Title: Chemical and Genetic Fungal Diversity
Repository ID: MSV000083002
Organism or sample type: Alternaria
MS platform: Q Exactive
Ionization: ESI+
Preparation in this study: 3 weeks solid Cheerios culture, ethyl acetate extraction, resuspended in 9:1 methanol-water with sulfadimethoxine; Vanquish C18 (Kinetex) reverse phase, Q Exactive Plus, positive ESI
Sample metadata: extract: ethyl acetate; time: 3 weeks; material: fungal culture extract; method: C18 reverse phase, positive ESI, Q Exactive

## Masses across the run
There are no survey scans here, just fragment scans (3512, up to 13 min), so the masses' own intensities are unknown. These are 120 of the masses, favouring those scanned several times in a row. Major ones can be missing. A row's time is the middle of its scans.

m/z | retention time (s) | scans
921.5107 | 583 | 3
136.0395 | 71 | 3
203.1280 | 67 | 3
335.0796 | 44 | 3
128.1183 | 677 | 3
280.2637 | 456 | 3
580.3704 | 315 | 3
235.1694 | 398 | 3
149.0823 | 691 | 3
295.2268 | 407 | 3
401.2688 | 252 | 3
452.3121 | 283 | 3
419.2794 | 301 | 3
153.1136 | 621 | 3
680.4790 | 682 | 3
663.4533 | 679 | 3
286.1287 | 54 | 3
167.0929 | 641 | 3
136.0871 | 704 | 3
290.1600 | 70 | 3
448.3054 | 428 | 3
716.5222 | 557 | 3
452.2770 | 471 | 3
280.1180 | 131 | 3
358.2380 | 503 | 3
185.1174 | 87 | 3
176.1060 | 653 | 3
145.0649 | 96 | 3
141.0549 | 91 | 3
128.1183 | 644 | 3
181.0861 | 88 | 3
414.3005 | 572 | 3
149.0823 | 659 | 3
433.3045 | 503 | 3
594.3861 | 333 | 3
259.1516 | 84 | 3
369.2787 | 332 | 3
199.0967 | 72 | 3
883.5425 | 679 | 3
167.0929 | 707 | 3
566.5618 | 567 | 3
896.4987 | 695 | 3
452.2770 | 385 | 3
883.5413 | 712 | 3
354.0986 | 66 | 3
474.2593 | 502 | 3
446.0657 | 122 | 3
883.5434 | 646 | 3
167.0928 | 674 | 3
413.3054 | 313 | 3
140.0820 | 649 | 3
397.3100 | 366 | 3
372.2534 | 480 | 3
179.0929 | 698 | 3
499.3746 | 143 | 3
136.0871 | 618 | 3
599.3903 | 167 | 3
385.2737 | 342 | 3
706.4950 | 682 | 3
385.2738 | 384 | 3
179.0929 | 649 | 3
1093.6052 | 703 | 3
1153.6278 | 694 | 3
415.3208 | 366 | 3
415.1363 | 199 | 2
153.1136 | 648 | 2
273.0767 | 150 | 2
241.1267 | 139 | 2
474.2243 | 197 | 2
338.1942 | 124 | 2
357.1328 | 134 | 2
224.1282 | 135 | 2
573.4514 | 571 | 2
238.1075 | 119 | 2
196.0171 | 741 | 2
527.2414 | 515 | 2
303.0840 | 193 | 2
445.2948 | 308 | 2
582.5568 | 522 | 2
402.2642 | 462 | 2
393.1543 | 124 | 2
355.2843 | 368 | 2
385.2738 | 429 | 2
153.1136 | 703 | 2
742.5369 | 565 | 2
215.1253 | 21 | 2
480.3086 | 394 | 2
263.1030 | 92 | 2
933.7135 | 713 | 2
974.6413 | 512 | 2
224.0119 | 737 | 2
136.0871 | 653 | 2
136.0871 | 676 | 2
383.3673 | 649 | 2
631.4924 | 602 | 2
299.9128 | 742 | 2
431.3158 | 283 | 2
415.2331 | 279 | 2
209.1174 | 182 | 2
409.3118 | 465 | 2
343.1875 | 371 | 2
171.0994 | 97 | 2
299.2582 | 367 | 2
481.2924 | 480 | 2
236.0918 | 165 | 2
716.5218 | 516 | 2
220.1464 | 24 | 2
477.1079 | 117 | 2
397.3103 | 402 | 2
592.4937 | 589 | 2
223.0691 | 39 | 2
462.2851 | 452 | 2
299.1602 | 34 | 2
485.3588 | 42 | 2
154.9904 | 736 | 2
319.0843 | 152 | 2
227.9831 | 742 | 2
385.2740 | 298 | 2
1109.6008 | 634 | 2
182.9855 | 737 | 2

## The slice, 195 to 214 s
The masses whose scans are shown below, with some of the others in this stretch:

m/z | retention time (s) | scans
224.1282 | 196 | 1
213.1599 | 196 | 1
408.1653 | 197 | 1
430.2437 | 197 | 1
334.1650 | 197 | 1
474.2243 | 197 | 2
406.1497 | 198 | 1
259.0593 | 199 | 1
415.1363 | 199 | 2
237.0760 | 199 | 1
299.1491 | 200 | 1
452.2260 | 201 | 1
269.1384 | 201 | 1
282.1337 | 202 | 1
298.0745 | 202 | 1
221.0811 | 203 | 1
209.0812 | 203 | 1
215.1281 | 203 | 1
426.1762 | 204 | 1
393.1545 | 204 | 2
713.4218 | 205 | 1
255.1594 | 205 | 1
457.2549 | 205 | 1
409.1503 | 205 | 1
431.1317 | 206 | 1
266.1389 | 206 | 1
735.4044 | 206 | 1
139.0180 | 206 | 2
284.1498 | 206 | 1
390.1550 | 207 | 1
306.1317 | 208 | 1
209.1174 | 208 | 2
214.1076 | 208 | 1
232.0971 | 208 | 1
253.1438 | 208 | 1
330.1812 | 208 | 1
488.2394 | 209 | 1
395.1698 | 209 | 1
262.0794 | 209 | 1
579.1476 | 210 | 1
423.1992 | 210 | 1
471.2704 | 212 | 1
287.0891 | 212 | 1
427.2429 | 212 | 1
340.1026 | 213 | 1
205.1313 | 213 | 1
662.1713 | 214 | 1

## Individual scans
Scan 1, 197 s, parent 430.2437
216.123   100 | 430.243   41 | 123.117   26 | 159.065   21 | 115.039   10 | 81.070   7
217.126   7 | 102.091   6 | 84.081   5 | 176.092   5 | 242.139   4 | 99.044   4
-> Likely COC(=O)CCC(=O)OCCN1C(C)(C)CC(OC(=O)CCC(=O)OC)CC1(C)C (C21H35NO8, [M+H]+). Class: Carboxylic acids and derivatives.
Assigned peaks:
81.070 C6H9+
84.081 C5H10N+ tetrahydropyridinium (piperidine type)
102.091 C5H12NO+
115.039 C5H7O3+
123.117 C9H15+
159.065 C7H11O4+
176.092 C7H14NO4+
216.123 C10H18NO4+
242.139 C12H20NO4+
430.243 precursor
Chance of each structure for C21H35NO8 [M+H]+:
0.78 COC(=O)CCC(=O)OCCN1C(C)(C)CC(OC(=O)CCC(=O)OC)CC1(C)C
0.22 not listed

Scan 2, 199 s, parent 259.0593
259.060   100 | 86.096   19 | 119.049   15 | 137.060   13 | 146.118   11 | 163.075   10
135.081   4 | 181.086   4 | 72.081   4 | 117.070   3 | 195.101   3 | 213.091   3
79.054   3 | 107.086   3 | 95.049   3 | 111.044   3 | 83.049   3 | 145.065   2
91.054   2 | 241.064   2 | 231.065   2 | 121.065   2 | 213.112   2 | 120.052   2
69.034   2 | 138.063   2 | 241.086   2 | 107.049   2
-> Losses from the precursor: CO to 231.065. Low-mass fragments fit 135.081 C9H11O+, 121.065 C8H9O+, 117.070 C9H9+, 111.044 C6H7O2+, 107.086 C8H11+, 107.049 C7H7O+, 95.049 C6H7O+, 91.054 C7H7+, 83.049 C5H7O+, 79.054 C6H7+, 72.081 C4H10N+, 69.034 C4H5O+.

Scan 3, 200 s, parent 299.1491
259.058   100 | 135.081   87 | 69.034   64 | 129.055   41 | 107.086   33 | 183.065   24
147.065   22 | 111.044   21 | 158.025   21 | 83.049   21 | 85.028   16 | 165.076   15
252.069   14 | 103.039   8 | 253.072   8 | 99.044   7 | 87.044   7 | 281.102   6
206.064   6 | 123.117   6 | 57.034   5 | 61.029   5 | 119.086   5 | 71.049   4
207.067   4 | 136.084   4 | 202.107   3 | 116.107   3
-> Likely formula C15H22O6 ([M+H]+, ion C15H23O6+). A better scan would help confirm this.
Assigned peaks:
57.034 C3H5O+
61.029 C2H5O2+
69.034 C4H5O+
83.049 C5H7O+
85.028 C4H5O2+
87.044 C4H7O2+
99.044 C5H7O2+
103.039 C4H7O3+
107.086 C8H11+
111.044 C6H7O2+
119.086 C9H11+
123.117 C9H15+
129.055 C6H9O3+
135.081 C9H11O+
147.065 C6H11O4+
165.076 C6H13O5+
183.065 C9H11O4+
Chance of each structure for C15H22O6 [M+H]+:
0.14 Cc1ccc(C2OC(CO)C(O)C(C(O)CO)O2)cc1C
0.03 Cc1ccc(C2OCC(O)C(C(O)C(O)CO)O2)cc1C
0.83 not listed

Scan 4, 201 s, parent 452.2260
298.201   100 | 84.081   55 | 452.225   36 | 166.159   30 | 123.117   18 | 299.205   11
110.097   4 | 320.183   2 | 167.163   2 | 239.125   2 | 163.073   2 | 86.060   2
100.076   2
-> Appears at about the same time as scan 1, and together they fit one molecule, C21H35NO8, as [M+H]+ there and [M+Na]+ here. [M+Na]+ of C21H35NO8; best candidate, uncertain: COC(=O)CCC(=O)OCCN1C(C)(C)CC(OC(=O)CCC(=O)OC)CC1(C)C.
Assigned peaks:
84.081 C5H10N+
123.117 C9H15+
166.159 C11H20N+
298.201 C16H28NO4+
452.225 precursor
Chance of each structure for C21H35NO8 [M+Na]+:
0.52 COC(=O)CCC(=O)OCCN1C(C)(C)CC(OC(=O)CCC(=O)OC)CC1(C)C
0.48 not listed

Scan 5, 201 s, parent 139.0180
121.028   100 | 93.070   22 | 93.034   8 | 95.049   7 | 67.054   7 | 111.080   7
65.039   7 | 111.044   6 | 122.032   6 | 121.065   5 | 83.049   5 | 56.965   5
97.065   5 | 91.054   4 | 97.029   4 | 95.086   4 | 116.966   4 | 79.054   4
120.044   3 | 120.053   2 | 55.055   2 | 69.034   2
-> Low-mass fragments fit 65.039 C5H5+.

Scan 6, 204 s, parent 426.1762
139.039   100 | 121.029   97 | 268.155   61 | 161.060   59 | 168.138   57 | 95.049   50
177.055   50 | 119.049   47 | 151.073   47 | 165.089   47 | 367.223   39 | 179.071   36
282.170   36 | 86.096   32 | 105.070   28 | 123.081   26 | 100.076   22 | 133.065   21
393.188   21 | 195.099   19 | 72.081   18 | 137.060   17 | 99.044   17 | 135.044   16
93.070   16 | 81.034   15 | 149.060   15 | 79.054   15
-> The ion is C20H28NO9+.
Assigned peaks:
79.054 C6H7+
81.034 C5H5O+
93.070 C7H9+
95.049 C6H7O+
99.044 C5H7O2+
105.070 C8H9+
119.049 C8H7O+
121.029 C7H5O2+
123.081 C8H11O+
133.065 C9H9O+
135.044 C8H7O2+
137.060 C8H9O2+
139.039 C7H7O3+
149.060 C9H9O2+
161.060 C10H9O2+
168.138 C10H18NO+
177.055 C10H9O3+
179.071 C10H11O3+
268.155 C14H22NO4+
282.170 C15H24NO4+

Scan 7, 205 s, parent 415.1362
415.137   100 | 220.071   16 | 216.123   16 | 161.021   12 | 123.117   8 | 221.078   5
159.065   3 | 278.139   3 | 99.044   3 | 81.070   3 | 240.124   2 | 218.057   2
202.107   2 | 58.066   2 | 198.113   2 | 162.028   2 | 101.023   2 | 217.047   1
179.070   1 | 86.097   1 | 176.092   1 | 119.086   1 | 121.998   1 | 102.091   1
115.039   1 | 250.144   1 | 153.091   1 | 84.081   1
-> Likely formula C20H24O8 ([M+Na]+, ion C20H24NaO8+). A better scan would help confirm this.
Assigned peaks:
81.070 C6H9+
99.044 C5H7O2+
101.023 C4H5O3+
115.039 C5H7O3+
119.086 C9H11+
123.117 C9H15+
153.091 C9H13O2+
159.065 C7H11O4+
161.021 C7H6NaO3+
162.028 C7H7NaO3+•
179.070 C10H11O3+
217.047 C10H10NaO4+
218.057 C12H10O4+•
220.071 C10H13NaO4+•
221.078 C10H14NaO4+
415.137 precursor

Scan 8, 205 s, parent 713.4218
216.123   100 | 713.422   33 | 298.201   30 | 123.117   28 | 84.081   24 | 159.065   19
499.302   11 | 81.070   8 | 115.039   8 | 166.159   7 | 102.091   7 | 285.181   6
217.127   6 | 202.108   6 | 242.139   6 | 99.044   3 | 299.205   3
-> Best ion formula, uncertain: C36H61N2O12+.
Assigned peaks:
81.070 C6H9+
84.081 C5H10N+
102.091 C5H12NO+
115.039 C5H7O3+
123.117 C9H15+
159.065 C7H11O4+
166.159 C11H20N+
202.108 C9H16NO4+
216.123 C10H18NO4+
242.139 C12H20NO4+
285.181 C14H25N2O4+
298.201 C16H28NO4+
499.302 C25H43N2O8+
713.422 precursor

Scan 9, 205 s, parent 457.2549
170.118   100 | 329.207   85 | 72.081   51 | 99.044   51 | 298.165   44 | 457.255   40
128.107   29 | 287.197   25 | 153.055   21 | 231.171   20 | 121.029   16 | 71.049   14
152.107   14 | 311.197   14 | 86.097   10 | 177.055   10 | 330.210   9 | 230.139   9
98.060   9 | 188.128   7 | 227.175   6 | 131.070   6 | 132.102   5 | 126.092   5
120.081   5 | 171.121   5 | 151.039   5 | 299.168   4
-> Losses from the precursor: C6H10O4 to 311.197. Formula candidates: C22H37N2O8+ 0.66. If C22H37N2O8+: fragments: 329.207 C16H29N2O5+, 311.197 C16H27N2O4+, 298.165 C15H24NO5+, 287.197 C14H27N2O4+, 231.171 C11H23N2O3+, 230.139 C11H20NO4+, 227.175 C12H23N2O2+, 188.128 C9H18NO3+, 177.055 C10H9O3+, 170.118 C9H16NO2+, 153.055 C8H9O3+, 152.107 C9H14NO+, 151.039 C8H7O3+, 132.102 C6H14NO2+, 131.070 C6H11O3+, 128.107 C7H14NO+, 126.092 C7H12NO+, 121.029 C7H5O2+, 120.081 C8H10N+, 99.044 C5H7O2+, 98.060 C5H8NO+, 86.097 C5H12N+, 72.081 C4H10N+, 71.049 C4H7O+.

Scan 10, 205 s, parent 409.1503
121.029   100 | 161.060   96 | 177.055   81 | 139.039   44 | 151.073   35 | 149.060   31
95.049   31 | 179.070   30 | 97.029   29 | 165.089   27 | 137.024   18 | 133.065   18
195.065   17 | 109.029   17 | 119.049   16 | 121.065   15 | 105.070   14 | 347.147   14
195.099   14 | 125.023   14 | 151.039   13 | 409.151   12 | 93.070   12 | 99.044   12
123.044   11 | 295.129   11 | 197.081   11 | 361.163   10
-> Likely formula C20H24O9 ([M+H]+, ion C20H25O9+).
Assigned peaks:
93.070 C7H9+
95.049 C6H7O+
97.029 C5H5O2+
99.044 C5H7O2+
105.070 C8H9+
109.029 C6H5O2+
119.049 C8H7O+
121.029 C7H5O2+
121.065 C8H9O+
123.044 C7H7O2+
125.023 C6H5O3+
133.065 C9H9O+
137.024 C7H5O3+
139.039 C7H7O3+
149.060 C9H9O2+
151.039 C8H7O3+
161.060 C10H9O2+
177.055 C10H9O3+
179.070 C10H11O3+
195.065 C10H11O4+
197.081 C10H13O4+
409.151 precursor

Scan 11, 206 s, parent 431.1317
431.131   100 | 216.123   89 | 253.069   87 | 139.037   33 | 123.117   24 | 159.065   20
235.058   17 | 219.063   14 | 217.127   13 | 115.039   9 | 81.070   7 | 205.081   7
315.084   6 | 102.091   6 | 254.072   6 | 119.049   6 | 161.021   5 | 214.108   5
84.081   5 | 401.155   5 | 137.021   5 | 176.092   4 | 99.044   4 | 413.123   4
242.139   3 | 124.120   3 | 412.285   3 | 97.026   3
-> Elutes with scan 10, and together they fit one molecule, C20H24O9, as [M+H]+ there and [M+Na]+ here. That would make the ion C20H24NaO9+.
Assigned peaks:
81.070 C6H9+
99.044 C5H7O2+
115.039 C5H7O3+
119.049 C8H7O+
123.117 C9H15+
137.021 C5H6NaO3+
139.037 C5H8NaO3+
159.065 C7H11O4+
161.021 C7H6NaO3+
219.063 C10H12NaO4+
235.058 C10H12NaO5+
253.069 C10H14NaO6+
315.084 C15H16NaO6+
431.131 precursor

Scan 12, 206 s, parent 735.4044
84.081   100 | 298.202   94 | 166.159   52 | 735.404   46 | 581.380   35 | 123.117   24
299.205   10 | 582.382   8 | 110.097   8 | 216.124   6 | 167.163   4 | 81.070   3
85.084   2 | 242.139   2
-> Low-mass fragments fit 166.159 C11H20N+, 123.117 C9H15+, 110.097 C7H12N+, 84.081 C5H10N+.

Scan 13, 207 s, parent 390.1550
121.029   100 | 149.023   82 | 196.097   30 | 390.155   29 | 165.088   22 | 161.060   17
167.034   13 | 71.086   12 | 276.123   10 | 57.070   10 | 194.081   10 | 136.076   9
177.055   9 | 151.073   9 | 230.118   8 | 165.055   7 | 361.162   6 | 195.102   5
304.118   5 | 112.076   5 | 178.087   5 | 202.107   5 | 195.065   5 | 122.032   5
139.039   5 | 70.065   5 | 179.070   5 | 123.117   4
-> Best ion formula, uncertain: C20H24NO7+.
Assigned peaks:
57.070 C4H9+
70.065 C4H8N+
71.086 C5H11+
112.076 C6H10NO+
121.029 C7H5O2+
123.117 C9H15+
136.076 C8H10NO+
139.039 C7H7O3+
149.023 C8H5O3+
161.060 C10H9O2+
165.055 C9H9O3+
167.034 C8H7O4+
177.055 C10H9O3+
178.087 C10H12NO2+
179.070 C10H11O3+
194.081 C10H12NO3+
195.065 C10H11O4+
195.102 C11H15O3+
196.097 C10H14NO3+
202.107 C9H16NO4+
230.118 C14H16NO2+
276.123 C15H18NO4+
304.118 C16H18NO5+ loss of C4H6O2
390.155 precursor

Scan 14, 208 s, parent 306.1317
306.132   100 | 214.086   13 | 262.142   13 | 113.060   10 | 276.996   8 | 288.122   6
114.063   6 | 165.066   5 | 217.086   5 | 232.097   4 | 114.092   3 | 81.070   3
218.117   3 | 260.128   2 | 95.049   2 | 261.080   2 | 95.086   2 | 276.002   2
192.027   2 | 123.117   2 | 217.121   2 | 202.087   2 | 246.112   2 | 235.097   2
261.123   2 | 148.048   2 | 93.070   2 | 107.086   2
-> Likely formula C14H21NO5 ([M+Na]+, ion C14H21NNaO5+).
Assigned peaks:
81.070 C6H9+
93.070 C7H9+
95.049 C6H7O+
95.086 C7H11+
107.086 C8H11+
113.060 C6H9O2+
114.092 C6H12NO+
123.117 C9H15+
192.027 C7H7NNaO4+
202.087 C12H12NO2+
214.086 C13H12NO2+
217.086 C13H13O3+
217.121 C12H18NaO2+ loss of C2H3NO3
218.117 C13H16NO2+
232.097 C13H14NO3+
235.097 C13H15O4+
246.112 C14H16NO3+
262.142 C13H21NNaO3+ loss of CO2
306.132 precursor

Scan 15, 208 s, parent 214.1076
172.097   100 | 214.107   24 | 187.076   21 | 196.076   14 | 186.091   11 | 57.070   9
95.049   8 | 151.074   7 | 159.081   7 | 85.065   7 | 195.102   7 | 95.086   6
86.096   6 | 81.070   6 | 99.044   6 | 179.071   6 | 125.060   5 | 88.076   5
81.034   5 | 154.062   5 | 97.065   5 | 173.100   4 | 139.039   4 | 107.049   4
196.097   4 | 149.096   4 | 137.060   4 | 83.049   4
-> The ion is C10H16NO4+. A better scan would help confirm this.
Assigned peaks:
57.070 C4H9+
81.034 C5H5O+
81.070 C6H9+
85.065 C5H9O+
95.049 C6H7O+
95.086 C7H11+
97.065 C6H9O+
99.044 C5H7O2+
107.049 C7H7O+
125.060 C7H9O2+ loss of C3H7NO2
139.039 C7H7O3+ loss of C3H9NO
172.097 C8H14NO3+ loss of C2H2O
179.071 C10H11O3+ loss of H2O + NH3
196.097 C10H14NO3+ loss of H2O
214.107 precursor

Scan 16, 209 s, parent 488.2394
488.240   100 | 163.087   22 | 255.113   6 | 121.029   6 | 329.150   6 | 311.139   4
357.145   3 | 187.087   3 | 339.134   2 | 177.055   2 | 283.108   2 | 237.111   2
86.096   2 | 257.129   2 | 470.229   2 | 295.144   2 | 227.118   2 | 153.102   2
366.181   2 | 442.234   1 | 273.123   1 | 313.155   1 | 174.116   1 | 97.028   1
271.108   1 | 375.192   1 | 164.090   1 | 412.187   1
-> Likely formula C25H33N3O7 ([M+H]+, ion C25H34N3O7+).
Assigned peaks:
86.096 C5H12N+
97.028 C5H5O2+
121.029 C7H5O2+
153.102 C8H13N2O+
163.087 C9H11N2O+
177.055 C10H9O3+
187.087 C11H11N2O+
227.118 C14H15N2O+
255.113 C15H15N2O2+
257.129 C15H17N2O2+
271.108 C15H15N2O3+
273.123 C15H17N2O3+
283.108 C16H15N2O3+
295.144 C18H19N2O2+
311.139 C18H19N2O3+
313.155 C18H21N2O3+
329.150 C18H21N2O4+
339.134 C19H19N2O4+
357.145 C19H21N2O5+
366.181 C21H24N3O3+
375.192 C20H27N2O5+
412.187 C22H26N3O5+ loss of C3H8O2
442.234 C24H32N3O5+ loss of CH2O2
470.229 C25H32N3O6+ loss of H2O
488.240 precursor

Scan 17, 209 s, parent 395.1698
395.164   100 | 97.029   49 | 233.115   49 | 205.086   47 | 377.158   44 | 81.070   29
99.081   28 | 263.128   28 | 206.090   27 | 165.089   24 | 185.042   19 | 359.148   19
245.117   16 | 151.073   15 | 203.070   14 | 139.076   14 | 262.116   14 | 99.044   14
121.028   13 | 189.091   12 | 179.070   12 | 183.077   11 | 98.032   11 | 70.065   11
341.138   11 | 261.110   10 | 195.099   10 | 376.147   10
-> Losses from the precursor: H2O to 377.158, 2 H2O to 359.148, 3 H2O to 341.138, C5H8O4 to 263.128. Low-mass fragments fit 139.076 C8H11O2+, 99.081 C6H11O+, 99.044 C5H7O2+, 97.029 C5H5O2+, 81.070 C6H9+, 70.065 C4H8N+.

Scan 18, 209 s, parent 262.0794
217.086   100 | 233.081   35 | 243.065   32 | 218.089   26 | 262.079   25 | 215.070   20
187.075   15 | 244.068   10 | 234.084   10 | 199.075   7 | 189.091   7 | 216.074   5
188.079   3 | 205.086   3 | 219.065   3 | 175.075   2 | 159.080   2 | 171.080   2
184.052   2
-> Likely formula C14H12O5 ([M+H]+, ion C14H13O5+). The selected precursor is its M+1 isotope peak.

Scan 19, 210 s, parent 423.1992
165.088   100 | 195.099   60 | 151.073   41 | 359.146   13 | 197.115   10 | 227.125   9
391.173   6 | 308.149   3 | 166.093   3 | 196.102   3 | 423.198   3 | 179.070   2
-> Unassigned.

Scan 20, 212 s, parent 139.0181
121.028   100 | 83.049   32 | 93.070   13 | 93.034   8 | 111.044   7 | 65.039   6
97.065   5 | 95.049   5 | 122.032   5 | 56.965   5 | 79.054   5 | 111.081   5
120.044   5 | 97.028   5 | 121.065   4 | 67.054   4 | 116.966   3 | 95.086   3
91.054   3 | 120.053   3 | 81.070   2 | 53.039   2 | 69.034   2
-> Low-mass fragments fit 65.039 C5H5+.

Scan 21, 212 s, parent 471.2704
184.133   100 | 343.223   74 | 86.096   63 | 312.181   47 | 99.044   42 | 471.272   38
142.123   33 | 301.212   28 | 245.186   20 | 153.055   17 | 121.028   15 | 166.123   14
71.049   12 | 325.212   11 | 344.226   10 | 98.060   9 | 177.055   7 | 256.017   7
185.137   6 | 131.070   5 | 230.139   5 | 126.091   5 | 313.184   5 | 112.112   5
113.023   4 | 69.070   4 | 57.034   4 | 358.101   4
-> Losses from the precursor: C6H10O4 to 325.212. Formula candidates: C23H39N2O8+ 0.66. If C23H39N2O8+: fragment formulas: 343.223 C17H31N2O5+, 325.212 C17H29N2O4+, 312.181 C16H26NO5+, 301.212 C15H29N2O4+, 245.186 C12H25N2O3+, 230.139 C11H20NO4+, 184.133 C10H18NO2+, 177.055 C10H9O3+, 166.123 C10H16NO+, 153.055 C8H9O3+, 142.123 C8H16NO+, 131.070 C6H11O3+, 126.091 C7H12NO+, 121.028 C7H5O2+, 113.023 C5H5O3+, 112.112 C7H14N+, 99.044 C5H7O2+, 98.060 C5H8NO+, 86.096 C5H12N+, 71.049 C4H7O+, 69.070 C5H9+, 57.034 C3H5O+.

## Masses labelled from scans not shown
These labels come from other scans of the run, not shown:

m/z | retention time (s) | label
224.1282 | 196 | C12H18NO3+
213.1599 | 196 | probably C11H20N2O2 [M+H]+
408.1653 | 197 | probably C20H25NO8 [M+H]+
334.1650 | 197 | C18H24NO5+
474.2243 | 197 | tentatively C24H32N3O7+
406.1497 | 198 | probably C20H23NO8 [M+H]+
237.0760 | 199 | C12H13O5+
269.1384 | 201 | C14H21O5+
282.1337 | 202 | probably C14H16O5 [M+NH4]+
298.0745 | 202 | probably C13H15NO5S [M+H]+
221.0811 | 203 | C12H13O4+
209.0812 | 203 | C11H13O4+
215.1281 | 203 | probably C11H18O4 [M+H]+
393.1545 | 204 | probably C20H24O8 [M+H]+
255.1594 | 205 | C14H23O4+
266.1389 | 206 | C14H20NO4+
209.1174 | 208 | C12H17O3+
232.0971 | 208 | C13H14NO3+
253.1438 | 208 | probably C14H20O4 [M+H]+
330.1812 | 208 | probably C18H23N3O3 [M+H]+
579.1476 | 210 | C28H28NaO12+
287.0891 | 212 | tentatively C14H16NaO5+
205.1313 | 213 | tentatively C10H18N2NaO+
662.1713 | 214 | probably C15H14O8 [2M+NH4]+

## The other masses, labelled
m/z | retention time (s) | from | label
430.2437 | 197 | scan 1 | likely COC(=O)CCC(=O)OCCN1C(C)(C)CC(OC(=O)CCC(=O)OC)CC1(C)C, C21H35NO8 [M+H]+, usually a lab contaminant
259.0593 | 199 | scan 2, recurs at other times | unassigned (perhaps background, or a peak's tail)
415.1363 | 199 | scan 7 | probably C20H24O8 [M+Na]+
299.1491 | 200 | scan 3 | probably C15H22O6 [M+H]+
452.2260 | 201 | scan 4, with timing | probably [M+Na]+ of the molecule that gives 430.2437 (C21H35NO8), usually a lab contaminant
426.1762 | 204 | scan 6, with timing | probably [M+NH4]+ of the molecule that gives 409.1503 (C20H24O9)
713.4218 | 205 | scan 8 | tentatively C36H61N2O12+
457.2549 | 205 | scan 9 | unassigned
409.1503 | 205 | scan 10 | probably C20H24O9 [M+H]+
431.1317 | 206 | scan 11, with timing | probably [M+Na]+ of the molecule that gives 409.1503 (C20H24O9)
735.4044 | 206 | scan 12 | unassigned
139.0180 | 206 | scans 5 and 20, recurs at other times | unassigned (perhaps background, or a peak's tail)
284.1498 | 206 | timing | probably [M+H]+ of the molecule that gives 306.1317 (C14H21NO5)
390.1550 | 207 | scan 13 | tentatively C20H24NO7+
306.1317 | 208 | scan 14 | probably C14H21NO5 [M+Na]+
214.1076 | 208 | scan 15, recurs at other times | probably C10H16NO4+ (perhaps background, or a peak's tail)
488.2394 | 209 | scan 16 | probably C25H33N3O7 [M+H]+
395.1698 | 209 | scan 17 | unassigned
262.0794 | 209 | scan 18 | perhaps an isotope peak of C14H13O5+
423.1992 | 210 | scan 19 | unassigned
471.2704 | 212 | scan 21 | unassigned
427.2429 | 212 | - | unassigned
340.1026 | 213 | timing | probably [M+NH4]+ of the molecule that gives 662.1713 (C15H14O8)

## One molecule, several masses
- At 197 s, 2 masses probably come from one molecule, likely COC(=O)CCC(=O)OCCN1C(C)(C)CC(OC(=O)CCC(=O)OC)CC1(C)C (C21H35NO8), usually a lab contaminant: 430.2437 [M+H]+ and 452.2260 [M+Na]+.
- At 205 s, 3 masses probably come from one molecule, C20H24O9: 409.1503 [M+H]+, 431.1317 [M+Na]+ and 426.1762 [M+NH4]+.
- At 208 s, 2 masses probably come from one molecule, C14H21NO5: 306.1317 [M+Na]+ and 284.1498 [M+H]+.
- At 214 s, 2 masses probably come from one molecule, C15H14O8: 662.1713 [2M+NH4]+ and 340.1026 [M+NH4]+.